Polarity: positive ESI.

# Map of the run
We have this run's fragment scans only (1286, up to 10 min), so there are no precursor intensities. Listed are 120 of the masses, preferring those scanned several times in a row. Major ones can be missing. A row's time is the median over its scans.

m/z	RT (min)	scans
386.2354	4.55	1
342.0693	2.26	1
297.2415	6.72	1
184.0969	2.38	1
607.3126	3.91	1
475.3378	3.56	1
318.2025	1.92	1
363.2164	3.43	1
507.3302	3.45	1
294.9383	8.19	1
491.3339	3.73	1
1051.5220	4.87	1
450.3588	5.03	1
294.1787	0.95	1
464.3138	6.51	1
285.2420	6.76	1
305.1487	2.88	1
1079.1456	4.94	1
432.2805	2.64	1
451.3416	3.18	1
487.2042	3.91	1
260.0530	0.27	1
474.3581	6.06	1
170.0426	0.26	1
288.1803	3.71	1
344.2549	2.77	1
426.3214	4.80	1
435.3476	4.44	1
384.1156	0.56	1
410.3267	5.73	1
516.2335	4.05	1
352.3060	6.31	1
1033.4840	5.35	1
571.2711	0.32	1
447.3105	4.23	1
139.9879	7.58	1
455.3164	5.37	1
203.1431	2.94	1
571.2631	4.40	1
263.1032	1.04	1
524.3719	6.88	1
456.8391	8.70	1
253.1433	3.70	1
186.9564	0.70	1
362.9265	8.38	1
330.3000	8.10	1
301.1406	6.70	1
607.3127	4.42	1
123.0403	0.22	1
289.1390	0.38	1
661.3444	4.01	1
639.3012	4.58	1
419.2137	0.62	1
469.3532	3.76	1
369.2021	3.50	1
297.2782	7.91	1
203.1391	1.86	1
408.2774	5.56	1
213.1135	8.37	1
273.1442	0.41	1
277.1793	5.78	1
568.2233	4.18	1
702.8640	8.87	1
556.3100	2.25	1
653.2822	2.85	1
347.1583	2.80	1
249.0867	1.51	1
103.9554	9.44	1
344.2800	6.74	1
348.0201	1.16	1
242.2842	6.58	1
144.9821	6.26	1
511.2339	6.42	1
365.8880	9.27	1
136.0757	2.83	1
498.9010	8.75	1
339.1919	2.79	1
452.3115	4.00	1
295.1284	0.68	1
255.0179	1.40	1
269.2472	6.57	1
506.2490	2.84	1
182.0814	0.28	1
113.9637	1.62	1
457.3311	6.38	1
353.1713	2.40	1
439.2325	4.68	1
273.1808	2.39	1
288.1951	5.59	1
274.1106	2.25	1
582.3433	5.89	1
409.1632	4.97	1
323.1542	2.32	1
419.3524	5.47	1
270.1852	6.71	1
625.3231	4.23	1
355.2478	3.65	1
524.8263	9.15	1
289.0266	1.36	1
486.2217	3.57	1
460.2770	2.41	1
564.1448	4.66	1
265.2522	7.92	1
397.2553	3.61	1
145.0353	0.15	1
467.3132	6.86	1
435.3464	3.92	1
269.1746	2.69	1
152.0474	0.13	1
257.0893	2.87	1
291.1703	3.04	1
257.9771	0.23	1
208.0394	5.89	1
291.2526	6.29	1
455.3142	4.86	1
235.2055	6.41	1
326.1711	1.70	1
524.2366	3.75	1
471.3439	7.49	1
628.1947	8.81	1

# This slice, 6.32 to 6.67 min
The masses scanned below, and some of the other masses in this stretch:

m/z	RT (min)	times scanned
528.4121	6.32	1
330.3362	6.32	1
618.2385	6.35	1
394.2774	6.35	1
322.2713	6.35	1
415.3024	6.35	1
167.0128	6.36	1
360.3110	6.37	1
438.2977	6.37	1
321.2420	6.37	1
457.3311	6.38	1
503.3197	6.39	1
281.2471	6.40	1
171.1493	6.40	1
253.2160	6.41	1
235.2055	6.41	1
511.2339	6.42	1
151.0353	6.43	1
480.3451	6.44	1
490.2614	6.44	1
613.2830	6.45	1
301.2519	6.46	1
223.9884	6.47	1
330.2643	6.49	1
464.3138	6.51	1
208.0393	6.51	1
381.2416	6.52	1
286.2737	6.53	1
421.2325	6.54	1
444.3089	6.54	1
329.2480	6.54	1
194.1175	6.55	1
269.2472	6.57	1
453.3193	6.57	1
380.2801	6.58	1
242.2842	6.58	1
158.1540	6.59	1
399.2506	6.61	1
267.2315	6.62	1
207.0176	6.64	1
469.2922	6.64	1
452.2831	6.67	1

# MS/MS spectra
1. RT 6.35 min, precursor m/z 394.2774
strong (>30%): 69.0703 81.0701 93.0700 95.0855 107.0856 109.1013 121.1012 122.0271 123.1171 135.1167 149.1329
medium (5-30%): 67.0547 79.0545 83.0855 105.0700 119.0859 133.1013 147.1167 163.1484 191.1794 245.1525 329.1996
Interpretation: [M+H]+ of C23H39NO2S; best candidate, uncertain: S-geranylgeranyl-cysteine, CC(C)=CCCC(C)=CCCC(C)=CCCC(C)=CCSCC(N)C(=O)O. Estimated probability 0.58.
Chance of each structure for C23H39NO2S [M+H]+: 0.58 S-geranylgeranyl-cysteine, CC(C)=CCCC(C)=CCCC(C)=CCCC(C)=CCSCC(N)C(=O)O | 0.06 CC(C)=CCCC(C)=CCC(C=C(C)CCC=C(C)C)SCC(N)C(=O)O | 0.05 CC(C)=CCCC(C)=CCCC(C)=CCCC(C)=CCNC(CS)C(=O)O | 0.03 CC(C)=CCCC(C)=CCCC(C)=CCCC(C)=CCOC(=O)C(N)CS | 0.28 something else
Peak assignments: 67.0547: C5H7+ | 69.0703: C5H9+ | 79.0545: C6H7+ | 81.0701: C6H9+ | 83.0855: C6H11+ | 93.0700: C7H9+ | 95.0855: C7H11+ | 105.0700: C8H9+ | 107.0856: C8H11+ | 109.1013: C8H13+ | 119.0859: C9H11+ | 121.1012: C9H13+ | 122.0271: C3H8NO2S+ | 123.1171: C9H15+ | 133.1013: C10H13+ | 135.1167: C10H15+ | 147.1167: C11H15+ | 149.1329: C11H17+ | 163.1484: C12H19+ | 191.1794: C14H23+ | 245.1525: C16H21O2+

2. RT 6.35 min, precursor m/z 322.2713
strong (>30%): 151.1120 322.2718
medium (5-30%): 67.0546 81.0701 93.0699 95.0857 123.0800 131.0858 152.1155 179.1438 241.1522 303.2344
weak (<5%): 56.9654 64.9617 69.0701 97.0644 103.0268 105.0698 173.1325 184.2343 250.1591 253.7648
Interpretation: Best ion formula, uncertain: C18H37NNaO2+. Another ion of the same compound would help confirm this. Estimated probability 0.85.
Peak assignments: 67.0546: C5H7+ | 69.0701: C5H9+ | 81.0701: C6H9+ | 93.0699: C7H9+ | 95.0857: C7H11+ | 97.0644: C6H9O+ | 105.0698: C8H9+ | 123.0800: C8H11O+ | 151.1120: C10H15O+ | 322.2718: C18H37NNaO2+ precursor

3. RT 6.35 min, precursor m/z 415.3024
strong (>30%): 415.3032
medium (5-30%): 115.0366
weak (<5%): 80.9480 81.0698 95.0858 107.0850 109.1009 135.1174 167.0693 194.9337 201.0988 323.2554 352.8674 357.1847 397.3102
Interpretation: Small ions: 135.1174 C10H15+, 109.1009 C8H13+. Formula candidates: C21H44NaO6+ 0.11. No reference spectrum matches.

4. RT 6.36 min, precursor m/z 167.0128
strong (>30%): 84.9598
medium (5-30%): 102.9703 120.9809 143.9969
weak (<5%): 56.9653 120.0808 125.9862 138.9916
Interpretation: Likely inorganic or metal-containing ion. Estimated probability 0.80.

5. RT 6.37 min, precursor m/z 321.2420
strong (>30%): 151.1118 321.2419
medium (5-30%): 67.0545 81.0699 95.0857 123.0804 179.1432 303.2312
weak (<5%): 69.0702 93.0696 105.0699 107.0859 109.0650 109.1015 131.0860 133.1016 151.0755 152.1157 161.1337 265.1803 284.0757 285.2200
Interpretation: Composition C20H33O3+; not identified further. Estimated probability 1.00.
Peak assignments: 67.0545: C5H7+ | 69.0702: C5H9+ | 81.0699: C6H9+ | 93.0696: C7H9+ | 95.0857: C7H11+ | 105.0699: C8H9+ | 107.0859: C8H11+ | 109.0650: C7H9O+ | 109.1015: C8H13+ | 123.0804: C8H11O+ | 131.0860: C10H11+ | 133.1016: C10H13+ | 151.0755: C9H11O2+ | 151.1118: C10H15O+ | 179.1432: C12H19O+ | 265.1803: C16H25O3+ (loss of C4H8) | 285.2200: C20H29O+ (loss of 2 H2O) | 303.2312: C20H31O2+ (loss of H2O) | 321.2419: C20H33O3+ precursor

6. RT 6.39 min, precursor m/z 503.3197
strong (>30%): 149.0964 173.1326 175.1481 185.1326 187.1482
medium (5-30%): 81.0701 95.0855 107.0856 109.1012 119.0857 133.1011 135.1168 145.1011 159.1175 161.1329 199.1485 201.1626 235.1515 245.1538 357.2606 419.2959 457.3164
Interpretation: Neutral losses: CH2O2 to 457.3164, C6H10O4 to 357.2606. Small ions: 173.1326 C13H17+, 161.1329 C12H17+, 159.1175 C12H15+, 149.0964 C10H13O+, 145.1011 C11H13+, 135.1168 C10H15+, 133.1011 C10H13+, 119.0857 C9H11+, 109.1012 C8H13+, 107.0856 C8H11+, 95.0855 C7H11+, 81.0701 C6H9+. Formula candidates: C30H47O4S+ 0.42. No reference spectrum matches.

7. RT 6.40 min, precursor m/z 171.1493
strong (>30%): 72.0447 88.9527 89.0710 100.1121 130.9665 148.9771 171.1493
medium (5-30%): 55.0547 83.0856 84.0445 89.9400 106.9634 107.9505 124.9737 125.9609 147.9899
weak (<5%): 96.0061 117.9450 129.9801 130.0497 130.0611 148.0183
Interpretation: Likely formula C9H18N2O ([M+H]+, ion C9H19N2O+). Some main peaks are unassigned, so the spectrum may be mixed.

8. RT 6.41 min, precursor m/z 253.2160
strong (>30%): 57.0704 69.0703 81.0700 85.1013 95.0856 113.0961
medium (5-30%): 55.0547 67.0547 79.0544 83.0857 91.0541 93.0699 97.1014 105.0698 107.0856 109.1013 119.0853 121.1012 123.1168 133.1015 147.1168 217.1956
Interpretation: [M+H-H2O]+ of C16H30O3; best candidate, uncertain: 10-keto palmitic acid, CCCCCCC(=O)CCCCCCCCC(=O)O. Estimated probability 0.58.
Chance of each structure for C16H30O3 [M+H-H2O]+: 0.58 10-keto palmitic acid, CCCCCCC(=O)CCCCCCCCC(=O)O | 0.42 something else
Peak assignments: 55.0547: C4H7+ | 57.0704: C4H9+ | 67.0547: C5H7+ | 69.0703: C5H9+ | 79.0544: C6H7+ | 81.0700: C6H9+ | 83.0857: C6H11+ | 85.1013: C6H13+ | 91.0541: C7H7+ | 93.0699: C7H9+ | 95.0856: C7H11+ | 97.1014: C7H13+ | 105.0698: C8H9+ | 107.0856: C8H11+ | 109.1013: C8H13+ | 113.0961: C7H13O+ | 119.0853: C9H11+ | 121.1012: C9H13+ | 123.1168: C9H15+ | 133.1015: C10H13+ | 217.1956: C16H25+ (loss of 2 H2O)

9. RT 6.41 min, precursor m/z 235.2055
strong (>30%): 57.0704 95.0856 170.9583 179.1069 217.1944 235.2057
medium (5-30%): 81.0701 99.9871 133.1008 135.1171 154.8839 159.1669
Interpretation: Elutes with scan 8, and together they fit one molecule, C16H30O3, as [M+H-H2O]+ there and [M+H-2H2O]+ here. That would make the ion C16H27O+.
Peak assignments: 57.0704: C4H9+ | 81.0701: C6H9+ | 95.0856: C7H11+ | 133.1008: C10H13+ | 135.1171: C10H15+ | 217.1944: C16H25+ (loss of H2O) | 235.2057: C16H27O+ precursor

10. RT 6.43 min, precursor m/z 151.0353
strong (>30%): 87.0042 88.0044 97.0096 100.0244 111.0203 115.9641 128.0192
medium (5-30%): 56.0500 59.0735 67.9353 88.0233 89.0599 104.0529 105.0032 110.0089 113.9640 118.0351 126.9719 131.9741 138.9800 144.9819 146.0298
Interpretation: Reads as magnesium adduct ion (MgC5H7N2O2+). Estimated probability 0.64.

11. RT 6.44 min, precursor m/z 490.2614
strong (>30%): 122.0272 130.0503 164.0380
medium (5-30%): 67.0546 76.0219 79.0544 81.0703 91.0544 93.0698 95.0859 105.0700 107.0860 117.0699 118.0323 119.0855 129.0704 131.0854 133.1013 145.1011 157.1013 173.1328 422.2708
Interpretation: Small ions: 173.1328 C13H17+, 157.1013 C12H13+, 145.1011 C11H13+, 133.1013 C10H13+, 131.0854 C10H11+, 130.0503 C5H8NO3+, 129.0704 C10H9+, 119.0855 C9H11+, 117.0699 C9H9+, 107.0860 C8H11+, 105.0700 C8H9+, 95.0859 C7H11+, 93.0698 C7H9+, 91.0544 C7H7+, 81.0703 C6H9+, 79.0544 C6H7+, 67.0546 C5H7+. Commonly read as 91.0544 (benzyl or tropylium), though other structures fit. Formula candidates: C27H40NO5S+ 0.42. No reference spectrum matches.

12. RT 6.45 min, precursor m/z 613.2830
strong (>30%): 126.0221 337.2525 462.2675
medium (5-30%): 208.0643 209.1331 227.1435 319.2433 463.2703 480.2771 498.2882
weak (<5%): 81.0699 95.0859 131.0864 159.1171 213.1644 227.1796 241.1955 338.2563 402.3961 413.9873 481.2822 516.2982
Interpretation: Tentatively 3-Sulfocholyltaurine, CC(CCC(=O)NCCS(=O)(=O)O)C1CCC2C3C(O)CC4CC(OS(=O)(=O)O)CCC4(C)C3CC(O)C12C or a related isomer (C26H45NO10S2, [M+NH4]+). Estimated probability 0.52.
Chance of each structure for C26H45NO10S2 [M+NH4]+: 0.28 3-Sulfocholyltaurine, CC(CCC(=O)NCCS(=O)(=O)O)C1CCC2C3C(O)CC4CC(OS(=O)(=O)O)CCC4(C)C3CC(O)C12C | 0.14 CC(CCC(=O)NCCS(=O)(=O)O)C1CCC2C3C(OS(=O)(=O)O)CC4CC(O)CCC4(C)C3CC(O)C12C | 0.03 CC(CCC(=O)NCCS(=O)(=O)O)C1CCC2C3C(O)CC4CC(O)CCC4(C)C3CC(OS(=O)(=O)O)C12C (in silico) | 0.55 something else
Peak assignments: 126.0221: C2H8NO3S+ | 208.0643: C7H14NO4S+ | 227.1435: C16H19O+ | 462.2675: C22H40NO9+

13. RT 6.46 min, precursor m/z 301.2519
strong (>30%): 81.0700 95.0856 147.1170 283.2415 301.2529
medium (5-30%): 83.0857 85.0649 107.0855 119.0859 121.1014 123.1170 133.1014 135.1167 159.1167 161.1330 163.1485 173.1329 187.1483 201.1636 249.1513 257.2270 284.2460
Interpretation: Composition C21H33O+; not identified further. Estimated probability 1.00.
Peak assignments: 81.0700: C6H9+ | 83.0857: C6H11+ | 85.0649: C5H9O+ | 95.0856: C7H11+ | 107.0855: C8H11+ | 119.0859: C9H11+ | 121.1014: C9H13+ | 123.1170: C9H15+ | 133.1014: C10H13+ | 135.1167: C10H15+ | 147.1170: C11H15+ | 159.1167: C12H15+ | 161.1330: C12H17+ | 163.1485: C12H19+ | 173.1329: C13H17+ | 187.1483: C14H19+ | 201.1636: C15H21+ | 257.2270: C19H29+ (loss of C2H4O) | 283.2415: C21H31+ (loss of H2O) | 301.2529: C21H33O+ precursor

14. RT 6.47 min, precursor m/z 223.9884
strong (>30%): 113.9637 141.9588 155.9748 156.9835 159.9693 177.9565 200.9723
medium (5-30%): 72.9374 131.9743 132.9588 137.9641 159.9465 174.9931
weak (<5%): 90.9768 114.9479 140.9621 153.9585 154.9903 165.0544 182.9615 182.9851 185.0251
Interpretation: Likely inorganic or metal-containing ion. Estimated probability 0.80.

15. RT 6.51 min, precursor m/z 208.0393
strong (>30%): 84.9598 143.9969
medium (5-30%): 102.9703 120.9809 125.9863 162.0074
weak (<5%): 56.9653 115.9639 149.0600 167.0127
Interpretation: Reads as calcium adduct ion (CaC7H10N3O2+). Estimated probability 0.80.

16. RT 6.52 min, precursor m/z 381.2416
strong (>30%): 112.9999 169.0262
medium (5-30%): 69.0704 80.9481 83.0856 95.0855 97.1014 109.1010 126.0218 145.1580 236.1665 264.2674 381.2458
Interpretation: Small ions: 145.1580 C9H21O+, 109.1010 C8H13+, 97.1014 C7H13+, 95.0855 C7H11+, 83.0856 C6H11+, 69.0704 C5H9+. Formula candidates: C18H38O6P+ 0.11. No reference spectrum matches.

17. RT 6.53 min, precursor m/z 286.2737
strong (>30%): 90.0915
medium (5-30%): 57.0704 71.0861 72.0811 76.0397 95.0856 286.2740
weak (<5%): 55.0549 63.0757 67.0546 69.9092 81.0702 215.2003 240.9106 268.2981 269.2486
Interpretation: Best ion formula, uncertain: C17H36NO2+. Estimated probability 0.73.
Peak assignments: 57.0704: C4H9+ | 71.0861: C5H11+ | 72.0811: C4H10N+ | 76.0397: C2H6NO2+ | 90.0915: C4H12NO+ | 95.0856: C7H11+ | 286.2740: C17H36NO2+ precursor

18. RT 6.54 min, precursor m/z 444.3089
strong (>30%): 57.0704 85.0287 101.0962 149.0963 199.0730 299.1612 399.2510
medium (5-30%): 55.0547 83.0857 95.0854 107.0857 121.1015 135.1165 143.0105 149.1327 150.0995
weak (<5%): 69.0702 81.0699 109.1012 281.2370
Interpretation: Likely formula C20H43O7P ([M+NH4]+, ion C20H47NO7P+). This scan alone may not settle the call. Estimated probability 0.79.
Peak assignments: 55.0547: C4H7+ | 57.0704: C4H9+ | 69.0702: C5H9+ | 83.0857: C6H11+ | 85.0287: C4H5O2+ | 95.0854: C7H11+ | 101.0962: C6H13O+ | 107.0857: C8H11+ | 121.1015: C9H13+ | 135.1165: C10H15+ | 143.0105: C2H8O5P+ | 149.0963: C10H13O+ | 149.1327: C11H17+ | 199.0730: C6H16O5P+ | 299.1612: C12H28O6P+ | 399.2510: C18H40O7P+ (loss of C2H7N)

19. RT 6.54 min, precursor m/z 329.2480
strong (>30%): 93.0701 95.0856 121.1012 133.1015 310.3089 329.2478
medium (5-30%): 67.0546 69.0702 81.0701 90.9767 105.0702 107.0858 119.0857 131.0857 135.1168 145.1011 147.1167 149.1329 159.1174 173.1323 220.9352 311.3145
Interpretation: Composition C22H33O2+; not identified further. Estimated probability 1.00.
Peak assignments: 67.0546: C5H7+ | 69.0702: C5H9+ | 81.0701: C6H9+ | 93.0701: C7H9+ | 95.0856: C7H11+ | 105.0702: C8H9+ | 107.0858: C8H11+ | 119.0857: C9H11+ | 121.1012: C9H13+ | 131.0857: C10H11+ | 133.1015: C10H13+ | 135.1168: C10H15+ | 145.1011: C11H13+ | 147.1167: C11H15+ | 149.1329: C11H17+ | 159.1174: C12H15+ | 173.1323: C13H17+ | 329.2478: C22H33O2+ precursor

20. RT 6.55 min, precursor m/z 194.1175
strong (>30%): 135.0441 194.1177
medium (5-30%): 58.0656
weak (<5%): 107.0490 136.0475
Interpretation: [M]+ of C11H16NO2; best candidate, uncertain: (4-carboxyphenyl)methyl-trimethylazanium, C[N+](C)(C)Cc1ccc(C(=O)O)cc1. Estimated probability 0.58.
Chance of each structure for C11H16NO2 [M]+: 0.58 (4-carboxyphenyl)methyl-trimethylazanium, C[N+](C)(C)Cc1ccc(C(=O)O)cc1 | 0.06 (3-carboxyphenyl)methyl-trimethylazanium, C[N+](C)(C)Cc1cccc(C(=O)O)c1 | 0.36 something else
Peak assignments: 58.0656: C3H8N+ | 107.0490: C7H7O+ (loss of C4H9NO) | 135.0441: C8H7O2+ (loss of C3H9N) | 194.1177: C11H16NO2+ precursor

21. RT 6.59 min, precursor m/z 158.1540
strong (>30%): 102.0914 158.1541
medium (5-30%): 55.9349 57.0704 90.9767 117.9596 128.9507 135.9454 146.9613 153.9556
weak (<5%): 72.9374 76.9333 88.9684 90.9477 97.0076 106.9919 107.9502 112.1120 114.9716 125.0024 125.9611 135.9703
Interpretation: Likely formula C9H19NO ([M+H]+, ion C9H20NO+).

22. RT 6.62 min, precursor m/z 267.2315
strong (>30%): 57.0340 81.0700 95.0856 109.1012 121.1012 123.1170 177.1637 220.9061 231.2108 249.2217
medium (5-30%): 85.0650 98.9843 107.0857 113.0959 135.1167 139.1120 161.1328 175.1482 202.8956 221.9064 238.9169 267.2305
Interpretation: Composition C17H31O2+; not identified further. This scan alone may not settle the call. Estimated probability 0.91.
Peak assignments: 57.0340: C3H5O+ | 81.0700: C6H9+ | 85.0650: C5H9O+ | 95.0856: C7H11+ | 107.0857: C8H11+ | 109.1012: C8H13+ | 113.0959: C7H13O+ | 121.1012: C9H13+ | 123.1170: C9H15+ | 135.1167: C10H15+ | 139.1120: C9H15O+ | 177.1637: C13H21+ (loss of C4H10O2) | 231.2108: C17H27+ (loss of 2 H2O) | 249.2217: C17H29O+ (loss of H2O) | 267.2305: C17H31O2+ precursor

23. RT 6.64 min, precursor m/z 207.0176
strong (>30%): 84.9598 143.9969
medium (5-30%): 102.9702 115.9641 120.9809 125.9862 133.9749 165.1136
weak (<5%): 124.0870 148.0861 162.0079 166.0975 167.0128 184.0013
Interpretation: Likely inorganic or metal-containing ion. Estimated probability 0.80.

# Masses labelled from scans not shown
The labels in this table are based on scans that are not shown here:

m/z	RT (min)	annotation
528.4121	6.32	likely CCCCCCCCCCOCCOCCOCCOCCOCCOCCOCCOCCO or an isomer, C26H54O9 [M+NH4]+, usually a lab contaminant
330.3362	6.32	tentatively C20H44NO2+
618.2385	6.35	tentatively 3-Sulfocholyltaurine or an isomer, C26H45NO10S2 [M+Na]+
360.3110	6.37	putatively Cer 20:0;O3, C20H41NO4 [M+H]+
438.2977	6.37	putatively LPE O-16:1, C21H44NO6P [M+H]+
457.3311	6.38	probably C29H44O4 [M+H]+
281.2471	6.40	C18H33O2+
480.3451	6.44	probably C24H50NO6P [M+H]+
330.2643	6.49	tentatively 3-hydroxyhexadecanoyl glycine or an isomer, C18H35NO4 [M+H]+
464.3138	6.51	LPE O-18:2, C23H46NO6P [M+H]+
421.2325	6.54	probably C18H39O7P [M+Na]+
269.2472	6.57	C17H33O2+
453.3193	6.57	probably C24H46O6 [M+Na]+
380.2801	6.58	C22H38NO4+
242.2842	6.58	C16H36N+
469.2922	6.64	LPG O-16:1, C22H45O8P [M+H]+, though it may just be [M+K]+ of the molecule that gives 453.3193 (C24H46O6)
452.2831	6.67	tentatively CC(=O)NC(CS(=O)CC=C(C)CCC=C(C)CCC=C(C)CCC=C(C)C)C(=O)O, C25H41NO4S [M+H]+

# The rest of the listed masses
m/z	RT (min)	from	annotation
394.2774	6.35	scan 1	tentatively S-geranylgeranyl-cysteine, C23H39NO2S [M+H]+
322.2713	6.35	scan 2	tentatively C18H37NNaO2+
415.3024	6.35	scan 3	unlabelled
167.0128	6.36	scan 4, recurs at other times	probably an inorganic or metal-containing ion (perhaps background, or a peak's tail)
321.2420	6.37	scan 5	C20H33O3+
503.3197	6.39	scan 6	unlabelled
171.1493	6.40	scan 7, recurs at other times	probably C9H18N2O [M+H]+ (the spectrum may be mixed) (perhaps background, or a peak's tail)
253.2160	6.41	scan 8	tentatively 10-keto palmitic acid, C16H30O3 [M+H-H2O]+
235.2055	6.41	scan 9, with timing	probably [M+H-2H2O]+ of the molecule that gives 253.2160 (tentatively 10-keto palmitic acid)
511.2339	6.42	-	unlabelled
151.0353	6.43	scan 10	probably a magnesium adduct ion
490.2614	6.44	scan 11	unlabelled
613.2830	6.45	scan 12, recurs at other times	tentatively 3-Sulfocholyltaurine or an isomer, C26H45NO10S2 [M+NH4]+ (perhaps background, or a peak's tail)
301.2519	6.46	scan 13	C21H33O+
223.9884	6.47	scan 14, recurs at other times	probably an inorganic or metal-containing ion (perhaps background, or a peak's tail)
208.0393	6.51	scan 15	probably a calcium adduct ion
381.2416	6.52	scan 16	unlabelled
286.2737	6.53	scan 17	tentatively C17H36NO2+
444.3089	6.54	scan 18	probably C20H43O7P [M+NH4]+
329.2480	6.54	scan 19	C22H33O2+
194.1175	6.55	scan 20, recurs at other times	tentatively (4-carboxyphenyl)methyl-trimethylazanium, C11H16NO2 [M]+, usually a lab contaminant (perhaps background, or a peak's tail)
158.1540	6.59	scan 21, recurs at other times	probably C9H19NO [M+H]+ (perhaps background, or a peak's tail)
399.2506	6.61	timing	probably [M+H]+ of the molecule that gives 421.2325 (C18H39O7P)
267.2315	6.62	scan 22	probably C17H31O2+
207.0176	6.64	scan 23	probably an inorganic or metal-containing ion

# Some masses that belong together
- At 6.41 min, 2 masses probably come from one molecule, tentatively 10-keto palmitic acid (C16H30O3): 253.2160 [M+H-H2O]+ and 235.2055 [M+H-2H2O]+.
- At 6.54 min, 2 masses probably come from one molecule, C18H39O7P: 421.2325 [M+Na]+ and 399.2506 [M+H]+.